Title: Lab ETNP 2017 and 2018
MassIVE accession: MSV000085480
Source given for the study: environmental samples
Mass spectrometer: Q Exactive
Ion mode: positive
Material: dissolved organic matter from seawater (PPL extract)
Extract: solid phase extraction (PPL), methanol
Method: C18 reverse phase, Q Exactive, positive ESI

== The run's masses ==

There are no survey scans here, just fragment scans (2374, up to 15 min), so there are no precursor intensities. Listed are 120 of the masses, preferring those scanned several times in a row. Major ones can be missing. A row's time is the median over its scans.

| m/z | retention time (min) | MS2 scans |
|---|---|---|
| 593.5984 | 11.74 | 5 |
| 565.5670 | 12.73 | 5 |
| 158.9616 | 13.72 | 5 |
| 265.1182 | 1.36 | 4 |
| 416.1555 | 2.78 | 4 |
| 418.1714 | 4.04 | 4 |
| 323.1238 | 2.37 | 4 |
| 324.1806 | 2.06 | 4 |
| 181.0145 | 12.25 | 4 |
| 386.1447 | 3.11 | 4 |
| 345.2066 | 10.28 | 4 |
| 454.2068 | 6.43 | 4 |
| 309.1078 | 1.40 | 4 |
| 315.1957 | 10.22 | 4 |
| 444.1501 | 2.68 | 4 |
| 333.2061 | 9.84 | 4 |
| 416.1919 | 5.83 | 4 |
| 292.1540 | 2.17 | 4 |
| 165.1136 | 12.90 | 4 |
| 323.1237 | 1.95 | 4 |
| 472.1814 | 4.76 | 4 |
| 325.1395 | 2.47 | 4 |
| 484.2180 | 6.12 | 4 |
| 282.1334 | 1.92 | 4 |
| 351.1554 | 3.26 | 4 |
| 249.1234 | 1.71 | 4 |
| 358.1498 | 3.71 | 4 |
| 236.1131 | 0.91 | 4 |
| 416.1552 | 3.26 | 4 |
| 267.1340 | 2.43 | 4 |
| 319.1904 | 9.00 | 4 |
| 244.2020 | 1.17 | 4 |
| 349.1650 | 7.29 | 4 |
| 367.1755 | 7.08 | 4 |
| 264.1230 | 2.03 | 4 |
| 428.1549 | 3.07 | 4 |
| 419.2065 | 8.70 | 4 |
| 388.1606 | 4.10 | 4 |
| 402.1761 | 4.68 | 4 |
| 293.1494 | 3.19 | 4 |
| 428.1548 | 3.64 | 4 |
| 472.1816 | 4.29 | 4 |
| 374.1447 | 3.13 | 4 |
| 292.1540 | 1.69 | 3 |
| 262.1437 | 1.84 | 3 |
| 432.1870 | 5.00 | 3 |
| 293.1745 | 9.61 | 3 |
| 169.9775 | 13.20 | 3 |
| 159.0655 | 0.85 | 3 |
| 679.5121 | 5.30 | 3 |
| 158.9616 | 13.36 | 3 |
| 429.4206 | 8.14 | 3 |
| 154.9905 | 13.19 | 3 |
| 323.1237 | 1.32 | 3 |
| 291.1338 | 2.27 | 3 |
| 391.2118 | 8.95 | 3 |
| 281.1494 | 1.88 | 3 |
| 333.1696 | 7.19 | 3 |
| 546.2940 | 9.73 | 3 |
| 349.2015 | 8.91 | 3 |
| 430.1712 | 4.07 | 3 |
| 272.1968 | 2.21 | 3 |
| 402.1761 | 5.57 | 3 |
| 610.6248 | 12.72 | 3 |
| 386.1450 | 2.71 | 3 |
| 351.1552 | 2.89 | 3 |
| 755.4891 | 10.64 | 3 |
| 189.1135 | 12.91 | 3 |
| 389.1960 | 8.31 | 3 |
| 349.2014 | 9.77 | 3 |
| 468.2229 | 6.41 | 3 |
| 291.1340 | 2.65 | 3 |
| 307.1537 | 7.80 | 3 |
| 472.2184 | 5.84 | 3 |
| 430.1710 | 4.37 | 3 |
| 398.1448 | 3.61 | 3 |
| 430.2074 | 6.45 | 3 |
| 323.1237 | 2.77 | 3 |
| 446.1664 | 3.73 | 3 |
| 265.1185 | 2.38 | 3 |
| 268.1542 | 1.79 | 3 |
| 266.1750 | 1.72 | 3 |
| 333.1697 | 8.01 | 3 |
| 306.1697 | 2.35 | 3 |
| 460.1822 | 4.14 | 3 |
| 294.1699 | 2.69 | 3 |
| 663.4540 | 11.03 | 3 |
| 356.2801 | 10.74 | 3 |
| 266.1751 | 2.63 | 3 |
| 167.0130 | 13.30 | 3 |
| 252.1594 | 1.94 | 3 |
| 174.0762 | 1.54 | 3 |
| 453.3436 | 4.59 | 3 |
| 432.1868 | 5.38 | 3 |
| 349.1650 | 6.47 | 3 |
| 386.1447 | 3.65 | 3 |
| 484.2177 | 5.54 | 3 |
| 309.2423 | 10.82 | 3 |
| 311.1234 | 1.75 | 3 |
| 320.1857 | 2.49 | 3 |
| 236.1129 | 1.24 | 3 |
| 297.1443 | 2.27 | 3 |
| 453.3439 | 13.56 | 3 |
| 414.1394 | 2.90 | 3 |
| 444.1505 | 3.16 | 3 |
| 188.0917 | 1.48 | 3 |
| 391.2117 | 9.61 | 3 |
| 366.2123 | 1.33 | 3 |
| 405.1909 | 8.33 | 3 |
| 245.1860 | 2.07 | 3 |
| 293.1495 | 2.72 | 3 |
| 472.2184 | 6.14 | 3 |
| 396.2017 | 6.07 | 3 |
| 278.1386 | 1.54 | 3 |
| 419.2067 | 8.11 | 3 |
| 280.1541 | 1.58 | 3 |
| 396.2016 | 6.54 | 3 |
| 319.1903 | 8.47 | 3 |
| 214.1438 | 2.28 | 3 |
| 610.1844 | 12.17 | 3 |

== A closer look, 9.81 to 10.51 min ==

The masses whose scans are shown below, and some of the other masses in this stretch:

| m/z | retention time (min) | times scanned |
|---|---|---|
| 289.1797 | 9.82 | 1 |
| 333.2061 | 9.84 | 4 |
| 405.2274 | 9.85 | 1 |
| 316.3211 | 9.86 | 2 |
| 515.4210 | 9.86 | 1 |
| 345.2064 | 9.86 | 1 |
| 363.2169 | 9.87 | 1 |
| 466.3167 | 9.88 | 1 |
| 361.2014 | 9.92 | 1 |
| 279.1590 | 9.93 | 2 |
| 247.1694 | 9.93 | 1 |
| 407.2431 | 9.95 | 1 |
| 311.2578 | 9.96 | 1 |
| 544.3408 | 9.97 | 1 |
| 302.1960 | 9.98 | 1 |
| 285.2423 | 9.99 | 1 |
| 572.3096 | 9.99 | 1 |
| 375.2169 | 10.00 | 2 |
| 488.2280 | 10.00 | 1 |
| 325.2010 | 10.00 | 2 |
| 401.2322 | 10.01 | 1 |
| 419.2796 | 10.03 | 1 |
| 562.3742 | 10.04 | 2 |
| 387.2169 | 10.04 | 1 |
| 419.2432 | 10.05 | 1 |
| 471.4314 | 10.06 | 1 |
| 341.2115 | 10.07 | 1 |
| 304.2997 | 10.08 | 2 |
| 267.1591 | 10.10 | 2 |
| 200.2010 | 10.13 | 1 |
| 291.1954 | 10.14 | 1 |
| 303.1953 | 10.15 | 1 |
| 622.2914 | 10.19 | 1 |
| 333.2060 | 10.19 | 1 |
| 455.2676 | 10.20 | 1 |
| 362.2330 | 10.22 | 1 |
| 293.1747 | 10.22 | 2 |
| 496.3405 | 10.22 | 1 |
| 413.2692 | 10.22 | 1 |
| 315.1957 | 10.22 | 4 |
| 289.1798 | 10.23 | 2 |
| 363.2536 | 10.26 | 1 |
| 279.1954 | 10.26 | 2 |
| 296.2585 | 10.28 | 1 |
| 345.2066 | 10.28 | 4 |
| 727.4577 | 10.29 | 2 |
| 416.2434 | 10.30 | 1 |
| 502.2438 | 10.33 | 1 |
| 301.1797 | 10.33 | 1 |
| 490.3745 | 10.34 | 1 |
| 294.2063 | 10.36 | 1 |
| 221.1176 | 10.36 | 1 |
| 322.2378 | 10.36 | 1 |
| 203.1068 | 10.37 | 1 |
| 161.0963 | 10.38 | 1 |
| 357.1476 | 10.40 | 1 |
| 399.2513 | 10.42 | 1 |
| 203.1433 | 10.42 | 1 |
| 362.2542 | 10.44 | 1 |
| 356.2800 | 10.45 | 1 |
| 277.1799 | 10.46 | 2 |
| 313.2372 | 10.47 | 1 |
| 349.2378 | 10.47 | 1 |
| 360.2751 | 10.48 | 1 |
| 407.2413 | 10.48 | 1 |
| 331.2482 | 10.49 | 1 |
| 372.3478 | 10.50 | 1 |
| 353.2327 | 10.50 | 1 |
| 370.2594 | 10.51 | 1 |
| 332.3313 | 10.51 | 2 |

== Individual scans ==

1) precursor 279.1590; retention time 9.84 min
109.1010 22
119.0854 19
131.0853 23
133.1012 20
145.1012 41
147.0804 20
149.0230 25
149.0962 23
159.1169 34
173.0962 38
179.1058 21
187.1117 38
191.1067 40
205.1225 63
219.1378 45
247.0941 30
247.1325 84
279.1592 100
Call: Composition C16H23O4+; not identified further.
Peak formulas, by exact mass:
- 279.1592: C16H23O4+ (precursor)
- 247.1325: C15H19O3+ loss of CH4O
- 219.1378: C14H19O2+ loss of C2H4O2
- 205.1225: C13H17O2+ loss of C3H6O2
- 191.1067: C12H15O2+ loss of C4H8O2
- 187.1117: C13H15O+ loss of C3H8O3
- 179.1058: C11H15O2+
- 173.0962: C12H13O+
- 159.1169: C12H15+
- 149.0962: C10H13O+
- 149.0230: C8H5O3+
- 147.0804: C10H11O+
- 145.1012: C11H13+
- 133.1012: C10H13+
- 131.0853: C10H11+
- 119.0854: C9H11+
- 109.1010: C8H13+

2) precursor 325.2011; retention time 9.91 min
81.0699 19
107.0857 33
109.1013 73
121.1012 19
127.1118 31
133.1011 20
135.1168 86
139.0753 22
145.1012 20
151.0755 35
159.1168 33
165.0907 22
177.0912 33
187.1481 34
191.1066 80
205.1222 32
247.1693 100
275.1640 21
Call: Composition C18H29O5+; not identified further.
Peak formulas, by exact mass:
- 275.1640: C17H23O3+
- 247.1693: C16H23O2+ loss of C2H6O3
- 205.1222: C13H17O2+
- 191.1066: C12H15O2+
- 187.1481: C14H19+
- 177.0912: C11H13O2+
- 165.0907: C10H13O2+
- 159.1168: C12H15+
- 151.0755: C9H11O2+
- 145.1012: C11H13+
- 139.0753: C8H11O2+
- 135.1168: C10H15+
- 133.1011: C10H13+
- 127.1118: C8H15O+
- 121.1012: C9H13+
- 109.1013: C8H13+
- 107.0857: C8H11+
- 81.0699: C6H9+

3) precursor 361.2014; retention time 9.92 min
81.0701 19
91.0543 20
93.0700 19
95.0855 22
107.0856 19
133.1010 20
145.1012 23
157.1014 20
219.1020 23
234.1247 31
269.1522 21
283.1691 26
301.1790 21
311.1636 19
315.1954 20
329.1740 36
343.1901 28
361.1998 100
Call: Composition C21H29O5+; not identified further.
Peak formulas, by exact mass:
- 361.1998: C21H29O5+ (precursor)
- 343.1901: C21H27O4+ loss of H2O
- 329.1740: C20H25O4+ loss of CH4O
- 315.1954: C20H27O3+ loss of CH2O2
- 311.1636: C20H23O3+
- 301.1790: C19H25O3+ loss of C2H4O2
- 283.1691: C19H23O2+ loss of C2H6O3
- 234.1247: C14H18O3+•
- 219.1020: C13H15O3+
- 157.1014: C12H13+
- 145.1012: C11H13+
- 133.1010: C10H13+
- 107.0856: C8H11+
- 95.0855: C7H11+
- 93.0700: C7H9+
- 91.0543: C7H7+
- 81.0701: C6H9+

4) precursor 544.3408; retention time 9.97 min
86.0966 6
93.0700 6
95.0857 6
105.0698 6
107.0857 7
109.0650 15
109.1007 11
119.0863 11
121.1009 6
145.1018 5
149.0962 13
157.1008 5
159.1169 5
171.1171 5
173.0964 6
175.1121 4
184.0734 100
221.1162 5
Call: Ion C28H51NO7P+, likely [M+H]+ of C28H50NO7P; structure open. Likely class: Glycerophospholipids.
Peak formulas, by exact mass:
- 184.0734: C5H15NO4P+
- 175.1121: C12H15O+
- 173.0964: C12H13O+
- 171.1171: C13H15+
- 159.1169: C12H15+
- 157.1008: C12H13+
- 149.0962: C10H13O+
- 145.1018: C11H13+
- 121.1009: C9H13+
- 119.0863: C9H11+
- 109.1007: C8H13+
- 109.0650: C7H9O+
- 107.0857: C8H11+
- 105.0698: C8H9+
- 95.0857: C7H11+
- 93.0700: C7H9+
- 86.0966: C5H12N+

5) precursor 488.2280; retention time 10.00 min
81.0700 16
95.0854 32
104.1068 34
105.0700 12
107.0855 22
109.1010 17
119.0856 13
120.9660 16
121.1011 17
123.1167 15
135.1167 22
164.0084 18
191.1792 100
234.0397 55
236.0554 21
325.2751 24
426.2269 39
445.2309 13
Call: Composition C26H34NO8+; not identified further.
Peak formulas, by exact mass:
- 426.2269: C25H32NO5+ loss of CH2O3
- 236.0554: C11H10NO5+
- 234.0397: C11H8NO5+
- 191.1792: C14H23+
- 135.1167: C10H15+
- 123.1167: C9H15+
- 121.1011: C9H13+
- 119.0856: C9H11+
- 109.1010: C8H13+
- 107.0855: C8H11+
- 105.0700: C8H9+
- 104.1068: C5H14NO+
- 95.0854: C7H11+
- 81.0700: C6H9+

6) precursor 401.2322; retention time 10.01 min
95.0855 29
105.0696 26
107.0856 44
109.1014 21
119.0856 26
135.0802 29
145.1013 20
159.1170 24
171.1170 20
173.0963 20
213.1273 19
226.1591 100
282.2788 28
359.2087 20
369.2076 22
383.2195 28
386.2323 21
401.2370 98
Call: Low-mass fragments fit 171.1170 C13H15+, 159.1170 C12H15+, 145.1013 C11H13+, 119.0856 C9H11+, 109.1014 C8H13+, 107.0856 C8H11+, 105.0696 C8H9+, 95.0855 C7H11+.

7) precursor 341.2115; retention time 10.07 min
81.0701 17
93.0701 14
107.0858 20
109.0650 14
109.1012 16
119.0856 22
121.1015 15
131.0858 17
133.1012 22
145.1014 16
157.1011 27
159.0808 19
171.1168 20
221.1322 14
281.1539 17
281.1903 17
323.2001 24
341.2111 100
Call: Composition C22H29O3+; not identified further.
Peak formulas, by exact mass:
- 341.2111: C22H29O3+ (precursor)
- 323.2001: C22H27O2+ loss of H2O
- 281.1903: C20H25O+ loss of C2H4O2
- 281.1539: C19H21O2+ loss of C3H8O
- 221.1322: C17H17+
- 171.1168: C13H15+
- 159.0808: C11H11O+
- 157.1011: C12H13+
- 145.1014: C11H13+
- 133.1012: C10H13+
- 131.0858: C10H11+
- 121.1015: C9H13+
- 119.0856: C9H11+
- 109.1012: C8H13+
- 109.0650: C7H9O+
- 107.0858: C8H11+
- 93.0701: C7H9+
- 81.0701: C6H9+

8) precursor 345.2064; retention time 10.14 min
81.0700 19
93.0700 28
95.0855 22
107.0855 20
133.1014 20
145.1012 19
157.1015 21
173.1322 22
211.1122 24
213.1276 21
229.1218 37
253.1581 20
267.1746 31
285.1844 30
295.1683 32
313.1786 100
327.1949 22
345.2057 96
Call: Composition C21H29O4+; not identified further.
Peak formulas, by exact mass:
- 345.2057: C21H29O4+ (precursor)
- 327.1949: C21H27O3+ loss of H2O
- 313.1786: C20H25O3+ loss of CH4O
- 295.1683: C20H23O2+
- 285.1844: C19H25O2+ loss of C2H4O2
- 267.1746: C19H23O+ loss of C2H6O3
- 253.1581: C18H21O+ loss of C3H8O3
- 229.1218: C15H17O2+
- 213.1276: C15H17O+
- 211.1122: C15H15O+
- 173.1322: C13H17+
- 157.1015: C12H13+
- 145.1012: C11H13+
- 133.1014: C10H13+
- 107.0855: C8H11+
- 95.0855: C7H11+
- 93.0700: C7H9+
- 81.0700: C6H9+

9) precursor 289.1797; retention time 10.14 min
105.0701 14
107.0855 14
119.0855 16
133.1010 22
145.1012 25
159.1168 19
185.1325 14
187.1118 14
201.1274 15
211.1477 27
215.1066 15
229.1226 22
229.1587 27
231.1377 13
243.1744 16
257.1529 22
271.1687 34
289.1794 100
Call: Composition C18H25O3+; not identified further.
Peak formulas, by exact mass:
- 289.1794: C18H25O3+ (precursor)
- 271.1687: C18H23O2+ loss of H2O
- 257.1529: C17H21O2+ loss of CH4O
- 243.1744: C17H23O+ loss of CH2O2
- 231.1377: C15H19O2+ loss of C3H6O
- 229.1587: C16H21O+ loss of C2H4O2
- 229.1226: C15H17O2+ loss of C3H8O
- 215.1066: C14H15O2+ loss of C4H10O
- 211.1477: C16H19+ loss of C2H6O3
- 201.1274: C14H17O+ loss of C4H8O2
- 187.1118: C13H15O+
- 185.1325: C14H17+
- 159.1168: C12H15+
- 145.1012: C11H13+
- 133.1010: C10H13+
- 119.0855: C9H11+
- 107.0855: C8H11+
- 105.0701: C8H9+

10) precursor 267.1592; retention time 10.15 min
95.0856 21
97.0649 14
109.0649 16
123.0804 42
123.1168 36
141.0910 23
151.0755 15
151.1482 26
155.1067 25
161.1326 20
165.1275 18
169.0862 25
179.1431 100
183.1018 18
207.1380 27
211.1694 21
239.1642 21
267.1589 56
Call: Composition C15H23O4+; not identified further.
Peak formulas, by exact mass:
- 267.1589: C15H23O4+ (precursor)
- 239.1642: C14H23O3+ loss of CO
- 211.1694: C13H23O2+ loss of C2O2
- 207.1380: C13H19O2+ loss of C2H4O2
- 183.1018: C10H15O3+ loss of C5H8O
- 179.1431: C12H19O+ loss of C3H4O3
- 169.0862: C9H13O3+ loss of C6H10O
- 165.1275: C11H17O+
- 161.1326: C12H17+
- 155.1067: C9H15O2+
- 151.1482: C11H19+
- 151.0755: C9H11O2+
- 141.0910: C8H13O2+
- 123.1168: C9H15+
- 123.0804: C8H11O+
- 109.0649: C7H9O+
- 97.0649: C6H9O+
- 95.0856: C7H11+

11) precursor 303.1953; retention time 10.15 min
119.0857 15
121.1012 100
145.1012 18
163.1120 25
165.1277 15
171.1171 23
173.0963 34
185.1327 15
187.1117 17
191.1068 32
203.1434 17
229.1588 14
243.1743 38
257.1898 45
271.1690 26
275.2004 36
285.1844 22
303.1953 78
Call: Composition C19H27O3+; not identified further.
Peak formulas, by exact mass:
- 303.1953: C19H27O3+ (precursor)
- 285.1844: C19H25O2+ loss of H2O
- 275.2004: C18H27O2+ loss of CO
- 271.1690: C18H23O2+ loss of CH4O
- 257.1898: C18H25O+ loss of CH2O2
- 243.1743: C17H23O+ loss of C2H4O2
- 229.1588: C16H21O+ loss of C3H6O2
- 203.1434: C14H19O+
- 191.1068: C12H15O2+
- 187.1117: C13H15O+
- 185.1327: C14H17+
- 173.0963: C12H13O+
- 171.1171: C13H15+
- 165.1277: C11H17O+
- 163.1120: C11H15O+
- 145.1012: C11H13+
- 121.1012: C9H13+
- 119.0857: C9H11+

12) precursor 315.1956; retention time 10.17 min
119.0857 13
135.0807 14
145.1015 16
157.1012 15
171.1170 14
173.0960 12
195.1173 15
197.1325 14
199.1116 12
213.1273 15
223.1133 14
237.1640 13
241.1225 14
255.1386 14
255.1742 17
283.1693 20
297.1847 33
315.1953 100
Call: Composition C20H27O3+; not identified further.
Peak formulas, by exact mass:
- 315.1953: C20H27O3+ (precursor)
- 297.1847: C20H25O2+ loss of H2O
- 283.1693: C19H23O2+ loss of CH4O
- 255.1742: C18H23O+ loss of C2H4O2
- 255.1386: C17H19O2+ loss of C3H8O
- 241.1225: C16H17O2+ loss of C4H10O
- 237.1640: C18H21+ loss of C2H6O3
- 213.1273: C15H17O+
- 199.1116: C14H15O+
- 197.1325: C15H17+
- 195.1173: C15H15+
- 173.0960: C12H13O+
- 171.1170: C13H15+
- 157.1012: C12H13+
- 145.1015: C11H13+
- 135.0807: C9H11O+
- 119.0857: C9H11+

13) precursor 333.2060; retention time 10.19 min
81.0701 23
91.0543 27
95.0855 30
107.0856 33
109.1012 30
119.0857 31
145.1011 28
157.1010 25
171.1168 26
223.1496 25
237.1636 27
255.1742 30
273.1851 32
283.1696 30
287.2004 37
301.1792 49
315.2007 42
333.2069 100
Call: Composition C20H29O4+; not identified further.
Peak formulas, by exact mass:
- 333.2069: C20H29O4+ (precursor)
- 301.1792: C19H25O3+ loss of CH4O
- 287.2004: C19H27O2+ loss of CH2O2
- 283.1696: C19H23O2+
- 273.1851: C18H25O2+ loss of C2H4O2
- 255.1742: C18H23O+ loss of C2H6O3
- 237.1636: C18H21+
- 171.1168: C13H15+
- 157.1010: C12H13+
- 145.1011: C11H13+
- 119.0857: C9H11+
- 109.1012: C8H13+
- 107.0856: C8H11+
- 95.0855: C7H11+
- 91.0543: C7H7+
- 81.0701: C6H9+

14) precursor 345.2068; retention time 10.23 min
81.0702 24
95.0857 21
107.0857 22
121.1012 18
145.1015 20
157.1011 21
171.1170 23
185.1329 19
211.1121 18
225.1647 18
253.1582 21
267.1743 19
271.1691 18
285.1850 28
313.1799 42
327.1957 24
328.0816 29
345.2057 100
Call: Composition C21H29O4+; not identified further.
Peak formulas, by exact mass:
- 345.2057: C21H29O4+ (precursor)
- 327.1957: C21H27O3+ loss of H2O
- 313.1799: C20H25O3+ loss of CH4O
- 285.1850: C19H25O2+ loss of C2H4O2
- 271.1691: C18H23O2+ loss of C3H6O2
- 267.1743: C19H23O+ loss of C2H6O3
- 253.1582: C18H21O+ loss of C3H8O3
- 225.1647: C17H21+
- 211.1121: C15H15O+
- 185.1329: C14H17+
- 171.1170: C13H15+
- 157.1011: C12H13+
- 145.1015: C11H13+
- 121.1012: C9H13+
- 107.0857: C8H11+
- 95.0857: C7H11+
- 81.0702: C6H9+

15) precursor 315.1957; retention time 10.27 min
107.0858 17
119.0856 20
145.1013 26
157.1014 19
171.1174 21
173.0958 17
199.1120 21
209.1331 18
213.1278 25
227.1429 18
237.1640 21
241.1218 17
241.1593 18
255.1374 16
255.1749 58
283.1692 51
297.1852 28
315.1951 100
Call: Composition C20H27O3+; not identified further.
Peak formulas, by exact mass:
- 315.1951: C20H27O3+ (precursor)
- 297.1852: C20H25O2+ loss of H2O
- 283.1692: C19H23O2+ loss of CH4O
- 255.1749: C18H23O+ loss of C2H4O2
- 255.1374: C17H19O2+ loss of C3H8O
- 241.1593: C17H21O+ loss of C3H6O2
- 241.1218: C16H17O2+ loss of C4H10O
- 237.1640: C18H21+ loss of C2H6O3
- 227.1429: C16H19O+ loss of C4H8O2
- 213.1278: C15H17O+
- 209.1331: C16H17+
- 199.1120: C14H15O+
- 173.0958: C12H13O+
- 171.1174: C13H15+
- 157.1014: C12H13+
- 145.1013: C11H13+
- 119.0856: C9H11+
- 107.0858: C8H11+

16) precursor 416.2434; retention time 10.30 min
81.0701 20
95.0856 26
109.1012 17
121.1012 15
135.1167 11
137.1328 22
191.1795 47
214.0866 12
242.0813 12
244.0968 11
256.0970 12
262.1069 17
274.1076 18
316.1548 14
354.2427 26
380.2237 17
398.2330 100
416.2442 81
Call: Composition C24H34NO5+; not identified further.
Peak formulas, by exact mass:
- 416.2442: C24H34NO5+ (precursor)
- 398.2330: C24H32NO4+ loss of H2O
- 380.2237: C24H30NO3+ loss of 2 H2O
- 354.2427: C23H32NO2+ loss of CH2O3
- 316.1548: C18H22NO4+
- 274.1076: C15H16NO4+
- 262.1069: C14H16NO4+
- 256.0970: C15H14NO3+
- 244.0968: C14H14NO3+
- 242.0813: C14H12NO3+
- 214.0866: C13H12NO2+
- 191.1795: C14H23+
- 137.1328: C10H17+
- 135.1167: C10H15+
- 121.1012: C9H13+
- 109.1012: C8H13+
- 95.0856: C7H11+
- 81.0701: C6H9+

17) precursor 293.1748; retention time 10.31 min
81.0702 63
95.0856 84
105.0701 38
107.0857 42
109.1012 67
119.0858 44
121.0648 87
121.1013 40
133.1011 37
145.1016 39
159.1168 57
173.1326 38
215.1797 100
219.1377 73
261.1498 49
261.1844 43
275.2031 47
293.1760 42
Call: Composition C17H25O4+; not identified further.
Peak formulas, by exact mass:
- 293.1760: C17H25O4+ (precursor)
- 261.1498: C16H21O3+ loss of CH4O
- 219.1377: C14H19O2+ loss of C3H6O2
- 215.1797: C16H23+ loss of CH2O4
- 173.1326: C13H17+
- 159.1168: C12H15+
- 145.1016: C11H13+
- 133.1011: C10H13+
- 121.1013: C9H13+
- 121.0648: C8H9O+
- 119.0858: C9H11+
- 109.1012: C8H13+
- 107.0857: C8H11+
- 105.0701: C8H9+
- 95.0856: C7H11+
- 81.0702: C6H9+

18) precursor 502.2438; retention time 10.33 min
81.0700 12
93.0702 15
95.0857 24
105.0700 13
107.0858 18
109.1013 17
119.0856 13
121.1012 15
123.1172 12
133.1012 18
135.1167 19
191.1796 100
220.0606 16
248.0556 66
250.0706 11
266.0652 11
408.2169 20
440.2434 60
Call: Composition C27H36NO8+; not identified further.
Peak formulas, by exact mass:
- 440.2434: C26H34NO5+ loss of CH2O3
- 408.2169: C25H30NO4+ loss of C2H6O4
- 266.0652: C12H12NO6+
- 250.0706: C12H12NO5+
- 248.0556: C12H10NO5+
- 220.0606: C11H10NO4+
- 191.1796: C14H23+
- 135.1167: C10H15+
- 133.1012: C10H13+
- 123.1172: C9H15+
- 121.1012: C9H13+
- 119.0856: C9H11+
- 109.1013: C8H13+
- 107.0858: C8H11+
- 105.0700: C8H9+
- 95.0857: C7H11+
- 93.0702: C7H9+
- 81.0700: C6H9+

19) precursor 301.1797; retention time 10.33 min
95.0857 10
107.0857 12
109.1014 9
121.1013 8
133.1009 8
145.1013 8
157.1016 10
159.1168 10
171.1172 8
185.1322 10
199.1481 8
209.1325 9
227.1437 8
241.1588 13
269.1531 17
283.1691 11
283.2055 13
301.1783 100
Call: Composition C19H25O3+; not identified further.
Peak formulas, by exact mass:
- 301.1783: C19H25O3+ (precursor)
- 283.1691: C19H23O2+ loss of H2O
- 269.1531: C18H21O2+ loss of CH4O
- 241.1588: C17H21O+ loss of C2H4O2
- 227.1437: C16H19O+ loss of C3H6O2
- 209.1325: C16H17+ loss of C3H8O3
- 199.1481: C15H19+
- 185.1322: C14H17+
- 171.1172: C13H15+
- 159.1168: C12H15+
- 157.1016: C12H13+
- 145.1013: C11H13+
- 133.1009: C10H13+
- 121.1013: C9H13+
- 109.1014: C8H13+
- 107.0857: C8H11+
- 95.0857: C7H11+

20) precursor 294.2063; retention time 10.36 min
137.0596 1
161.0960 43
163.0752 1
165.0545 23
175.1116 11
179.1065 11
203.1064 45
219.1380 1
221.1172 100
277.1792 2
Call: Composition C17H28NO3+; not identified further. Likely class: Benzene and substituted derivatives.
Peak formulas, by exact mass:
- 221.1172: C13H17O3+ loss of C4H11N
- 179.1065: C11H15O2+
- 175.1116: C12H15O+
- 165.0545: C9H9O3+
- 161.0960: C11H13O+

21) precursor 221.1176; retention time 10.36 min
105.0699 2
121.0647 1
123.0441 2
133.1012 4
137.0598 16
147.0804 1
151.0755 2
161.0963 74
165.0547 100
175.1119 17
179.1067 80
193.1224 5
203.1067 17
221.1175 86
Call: Composition C13H17O3+; not identified further.
Peak formulas, by exact mass:
- 221.1175: C13H17O3+ (precursor)
- 203.1067: C13H15O2+ loss of H2O
- 193.1224: C12H17O2+ loss of CO
- 179.1067: C11H15O2+ loss of C2H2O
- 175.1119: C12H15O+ loss of CH2O2
- 165.0547: C9H9O3+ loss of C4H8
- 161.0963: C11H13O+ loss of C2H4O2
- 137.0598: C8H9O2+ loss of C5H8O

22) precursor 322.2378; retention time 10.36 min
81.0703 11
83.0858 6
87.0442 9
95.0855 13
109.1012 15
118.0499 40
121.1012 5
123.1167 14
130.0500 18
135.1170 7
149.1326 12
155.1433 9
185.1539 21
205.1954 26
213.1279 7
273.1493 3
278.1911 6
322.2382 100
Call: Ion C19H32NO3+, likely [M+H]+ of C19H31NO3; structure open. Likely class: Prenol lipids.
Peak formulas, by exact mass:
- 322.2382: C19H32NO3+ (precursor)
- 205.1954: C15H25+
- 185.1539: C11H21O2+
- 155.1433: C10H19O+
- 149.1326: C11H17+
- 135.1170: C10H15+
- 130.0500: C5H8NO3+
- 123.1167: C9H15+
- 121.1012: C9H13+
- 118.0499: C4H8NO3+
- 109.1012: C8H13+
- 95.0855: C7H11+
- 87.0442: C4H7O2+
- 83.0858: C6H11+
- 81.0703: C6H9+

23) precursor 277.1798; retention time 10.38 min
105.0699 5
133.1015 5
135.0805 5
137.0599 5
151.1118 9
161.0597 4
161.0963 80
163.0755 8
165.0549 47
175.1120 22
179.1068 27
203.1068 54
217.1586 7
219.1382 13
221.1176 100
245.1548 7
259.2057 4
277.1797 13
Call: Composition C17H25O3+; not identified further.
Peak formulas, by exact mass:
- 277.1797: C17H25O3+ (precursor)
- 245.1548: C16H21O2+ loss of CH4O
- 221.1176: C13H17O3+ loss of C4H8
- 219.1382: C14H19O2+ loss of C3H6O
- 217.1586: C15H21O+ loss of C2H4O2
- 203.1068: C13H15O2+ loss of C4H10O
- 179.1068: C11H15O2+ loss of C6H10O
- 175.1120: C12H15O+
- 165.0549: C9H9O3+
- 163.0755: C10H11O2+
- 161.0963: C11H13O+
- 161.0597: C10H9O2+
- 151.1118: C10H15O+
- 137.0599: C8H9O2+
- 135.0805: C9H11O+
- 133.1015: C10H13+
- 105.0699: C8H9+

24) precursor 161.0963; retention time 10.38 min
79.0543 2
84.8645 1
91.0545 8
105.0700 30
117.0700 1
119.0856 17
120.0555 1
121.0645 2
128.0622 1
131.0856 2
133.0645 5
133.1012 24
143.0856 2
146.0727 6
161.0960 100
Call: Composition C11H13O+; not identified further.
Peak formulas, by exact mass:
- 161.0960: C11H13O+ (precursor)
- 146.0727: C10H10O+•
- 143.0856: C11H11+ loss of H2O
- 133.1012: C10H13+ loss of CO
- 133.0645: C9H9O+ loss of C2H4
- 131.0856: C10H11+ loss of CH2O
- 121.0645: C8H9O+ loss of C3H4
- 119.0856: C9H11+ loss of C2H2O
- 117.0700: C9H9+ loss of C2H4O
- 105.0700: C8H9+ loss of C3H4O
- 91.0545: C7H7+ loss of C4H6O
- 79.0543: C6H7+ loss of C5H6O

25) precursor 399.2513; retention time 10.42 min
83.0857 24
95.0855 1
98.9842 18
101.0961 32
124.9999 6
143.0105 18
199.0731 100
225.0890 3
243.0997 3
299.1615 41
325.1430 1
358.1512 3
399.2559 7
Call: [M+H]+ of Tri(butoxyethyl)phosphate (C18H39O7P); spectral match. CCCCOCCOP(=O)(OCCOCCCC)OCCOCCCC.
Peak formulas, by exact mass:
- 299.1615: C12H28O6P+
- 243.0997: C8H20O6P+
- 225.0890: C8H18O5P+
- 199.0731: C6H16O5P+
- 143.0105: C2H8O5P+
- 124.9999: C2H6O4P+
- 101.0961: C6H13O+
- 98.9842: H4O4P+
- 83.0857: C6H11+

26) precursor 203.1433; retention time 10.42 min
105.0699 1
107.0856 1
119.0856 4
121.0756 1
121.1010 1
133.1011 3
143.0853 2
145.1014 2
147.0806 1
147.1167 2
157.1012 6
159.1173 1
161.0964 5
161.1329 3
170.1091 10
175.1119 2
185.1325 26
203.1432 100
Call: Composition C14H19O+; not identified further.
Peak formulas, by exact mass:
- 203.1432: C14H19O+ (precursor)
- 185.1325: C14H17+ loss of H2O
- 175.1119: C12H15O+ loss of C2H4
- 170.1091: C13H14+•
- 161.1329: C12H17+ loss of C2H2O
- 161.0964: C11H13O+ loss of C3H6
- 157.1012: C12H13+ loss of C2H6O
- 147.1167: C11H15+ loss of C3H4O
- 145.1014: C11H13+ loss of C3H6O
- 143.0853: C11H11+ loss of C3H8O
- 133.1011: C10H13+ loss of C4H6O
- 119.0856: C9H11+ loss of C5H8O

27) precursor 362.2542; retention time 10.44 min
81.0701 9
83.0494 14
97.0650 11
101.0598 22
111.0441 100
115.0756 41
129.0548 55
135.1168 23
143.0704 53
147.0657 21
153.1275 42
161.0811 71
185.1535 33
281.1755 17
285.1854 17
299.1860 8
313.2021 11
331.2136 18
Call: Ion C18H36NO6+, likely [M+NH4]+ of C18H32O6; structure open.
Peak formulas, by exact mass:
- 313.2021: C17H29O5+
- 299.1860: C16H27O5+
- 281.1755: C16H25O4+
- 185.1535: C11H21O2+
- 161.0811: C7H13O4+
- 153.1275: C10H17O+
- 147.0657: C6H11O4+
- 143.0704: C7H11O3+
- 135.1168: C10H15+
- 129.0548: C6H9O3+
- 115.0756: C6H11O2+
- 111.0441: C6H7O2+
- 101.0598: C5H9O2+
- 97.0650: C6H9O+
- 83.0494: C5H7O+
- 81.0701: C6H9+

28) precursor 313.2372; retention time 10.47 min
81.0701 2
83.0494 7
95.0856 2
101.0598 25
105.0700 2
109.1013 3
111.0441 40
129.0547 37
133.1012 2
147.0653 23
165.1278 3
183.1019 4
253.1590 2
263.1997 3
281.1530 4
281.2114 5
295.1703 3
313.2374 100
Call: Composition C18H33O4+; not identified further.
Peak formulas, by exact mass:
- 313.2374: C18H33O4+ (precursor)
- 281.2114: C17H29O3+ loss of CH4O
- 263.1997: C17H27O2+
- 183.1019: C10H15O3+
- 165.1278: C11H17O+
- 147.0653: C6H11O4+
- 133.1012: C10H13+
- 129.0547: C6H9O3+
- 111.0441: C6H7O2+
- 109.1013: C8H13+
- 105.0700: C8H9+
- 101.0598: C5H9O2+
- 95.0856: C7H11+
- 83.0494: C5H7O+
- 81.0701: C6H9+

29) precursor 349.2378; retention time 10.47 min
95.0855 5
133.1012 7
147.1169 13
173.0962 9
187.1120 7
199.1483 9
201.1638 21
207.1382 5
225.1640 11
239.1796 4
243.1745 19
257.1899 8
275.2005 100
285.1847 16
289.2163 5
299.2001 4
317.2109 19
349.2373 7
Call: Composition C21H33O4+; not identified further.
Peak formulas, by exact mass:
- 349.2373: C21H33O4+ (precursor)
- 317.2109: C20H29O3+ loss of CH4O
- 299.2001: C20H27O2+
- 289.2163: C19H29O2+ loss of C2H4O2
- 285.1847: C19H25O2+
- 275.2005: C18H27O2+ loss of C3H6O2
- 257.1899: C18H25O+ loss of C3H8O3
- 243.1745: C17H23O+
- 239.1796: C18H23+
- 207.1382: C13H19O2+
- 201.1638: C15H21+
- 199.1483: C15H19+
- 187.1120: C13H15O+
- 173.0962: C12H13O+
- 147.1169: C11H15+
- 133.1012: C10H13+
- 95.0855: C7H11+

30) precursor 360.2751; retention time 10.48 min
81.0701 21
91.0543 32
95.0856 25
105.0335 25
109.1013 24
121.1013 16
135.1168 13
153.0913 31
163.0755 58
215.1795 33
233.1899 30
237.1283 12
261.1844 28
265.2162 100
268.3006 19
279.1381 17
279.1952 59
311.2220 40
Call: Composition C19H38NO5+; not identified further.
Peak formulas, by exact mass:
- 311.2220: C18H31O4+
- 279.1952: C17H27O3+
- 265.2162: C17H29O2+
- 261.1844: C17H25O2+
- 233.1899: C16H25O+
- 215.1795: C16H23+
- 163.0755: C10H11O2+
- 153.0913: C9H13O2+
- 135.1168: C10H15+
- 121.1013: C9H13+
- 109.1013: C8H13+
- 105.0335: C7H5O+
- 95.0856: C7H11+
- 91.0543: C7H7+
- 81.0701: C6H9+

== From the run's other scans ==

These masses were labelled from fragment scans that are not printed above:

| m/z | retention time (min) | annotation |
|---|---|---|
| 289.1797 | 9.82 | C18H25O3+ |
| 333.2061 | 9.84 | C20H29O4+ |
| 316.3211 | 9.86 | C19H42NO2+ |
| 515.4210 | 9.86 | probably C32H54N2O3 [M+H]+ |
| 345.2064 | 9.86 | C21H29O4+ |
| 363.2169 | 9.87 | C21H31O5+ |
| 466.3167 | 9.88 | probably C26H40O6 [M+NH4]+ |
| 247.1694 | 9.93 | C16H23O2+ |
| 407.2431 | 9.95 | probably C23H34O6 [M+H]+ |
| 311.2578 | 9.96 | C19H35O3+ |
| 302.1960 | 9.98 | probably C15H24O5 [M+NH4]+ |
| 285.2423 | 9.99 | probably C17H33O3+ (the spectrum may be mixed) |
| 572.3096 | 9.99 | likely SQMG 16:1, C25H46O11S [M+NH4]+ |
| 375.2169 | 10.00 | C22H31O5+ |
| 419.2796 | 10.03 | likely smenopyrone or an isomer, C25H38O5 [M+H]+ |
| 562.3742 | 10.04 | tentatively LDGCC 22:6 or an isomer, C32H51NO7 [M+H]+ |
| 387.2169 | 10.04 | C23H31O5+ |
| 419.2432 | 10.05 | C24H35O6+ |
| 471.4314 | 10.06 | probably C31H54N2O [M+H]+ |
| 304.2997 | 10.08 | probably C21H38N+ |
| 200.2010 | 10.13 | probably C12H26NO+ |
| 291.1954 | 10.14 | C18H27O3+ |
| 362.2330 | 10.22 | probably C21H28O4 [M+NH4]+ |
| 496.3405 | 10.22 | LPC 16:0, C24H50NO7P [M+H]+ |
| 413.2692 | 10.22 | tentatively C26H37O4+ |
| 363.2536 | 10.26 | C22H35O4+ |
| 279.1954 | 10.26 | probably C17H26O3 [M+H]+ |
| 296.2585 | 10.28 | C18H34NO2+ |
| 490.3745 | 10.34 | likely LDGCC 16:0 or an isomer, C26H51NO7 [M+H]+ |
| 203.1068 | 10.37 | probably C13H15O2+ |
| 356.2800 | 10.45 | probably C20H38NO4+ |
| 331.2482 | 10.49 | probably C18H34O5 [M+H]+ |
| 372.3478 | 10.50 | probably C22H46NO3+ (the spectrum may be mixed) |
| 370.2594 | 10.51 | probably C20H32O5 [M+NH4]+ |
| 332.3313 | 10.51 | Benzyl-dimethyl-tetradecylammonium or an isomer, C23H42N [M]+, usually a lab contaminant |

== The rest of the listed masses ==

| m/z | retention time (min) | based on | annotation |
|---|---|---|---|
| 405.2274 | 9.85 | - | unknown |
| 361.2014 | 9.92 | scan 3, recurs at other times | C21H29O5+ (perhaps background, or a peak's tail) |
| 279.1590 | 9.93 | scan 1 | C16H23O4+ |
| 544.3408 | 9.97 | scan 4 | probably C28H50NO7P [M+H]+ |
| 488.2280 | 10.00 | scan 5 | C26H34NO8+ |
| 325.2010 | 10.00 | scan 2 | C18H29O5+ |
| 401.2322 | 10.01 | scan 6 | unknown |
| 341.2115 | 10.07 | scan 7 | C22H29O3+ |
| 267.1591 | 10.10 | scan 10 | C15H23O4+ |
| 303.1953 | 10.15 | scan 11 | C19H27O3+ |
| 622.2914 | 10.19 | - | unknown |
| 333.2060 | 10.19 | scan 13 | C20H29O4+ |
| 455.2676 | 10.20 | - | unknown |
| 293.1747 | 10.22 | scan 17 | C17H25O4+ |
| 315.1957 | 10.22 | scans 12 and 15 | C20H27O3+ |
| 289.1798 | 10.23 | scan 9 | C18H25O3+ |
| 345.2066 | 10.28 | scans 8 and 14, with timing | probably [M+H]+ of the molecule that gives 362.2330 (C21H28O4) |
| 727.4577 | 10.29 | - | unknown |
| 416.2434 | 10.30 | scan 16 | C24H34NO5+ |
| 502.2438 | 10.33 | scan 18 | C27H36NO8+ |
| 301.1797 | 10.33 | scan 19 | C19H25O3+ |
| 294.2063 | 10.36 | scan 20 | C17H28NO3+ |
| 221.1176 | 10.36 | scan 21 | C13H17O3+ |
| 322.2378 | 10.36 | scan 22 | probably C19H31NO3 [M+H]+ |
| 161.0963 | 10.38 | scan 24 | C11H13O+ |
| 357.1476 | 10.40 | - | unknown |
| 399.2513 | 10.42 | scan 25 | putatively Tri(butoxyethyl)phosphate, C18H39O7P [M+H]+, usually a lab contaminant |
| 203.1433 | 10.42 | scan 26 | C14H19O+ |
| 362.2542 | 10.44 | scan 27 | probably C18H32O6 [M+NH4]+ |
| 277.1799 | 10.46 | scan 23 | C17H25O3+ |
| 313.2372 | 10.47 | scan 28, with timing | probably [M+H-H2O]+ of the molecule that gives 331.2482 (C18H34O5) |
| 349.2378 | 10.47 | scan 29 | C21H33O4+ |
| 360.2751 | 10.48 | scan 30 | C19H38NO5+ |
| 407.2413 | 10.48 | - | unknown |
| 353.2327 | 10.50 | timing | probably [M+H]+ of the molecule that gives 370.2594 (C20H32O5) |

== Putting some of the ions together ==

- At 10.22 min, 2 masses probably come from one molecule, C21H28O4: 362.2330 [M+NH4]+ and 345.2066 [M+H]+.
- At 10.49 min, 2 masses probably come from one molecule, C18H34O5: 331.2482 [M+H]+ and 313.2372 [M+H-H2O]+.
- At 10.51 min, 2 masses probably come from one molecule, C20H32O5: 370.2594 [M+NH4]+ and 353.2327 [M+H]+.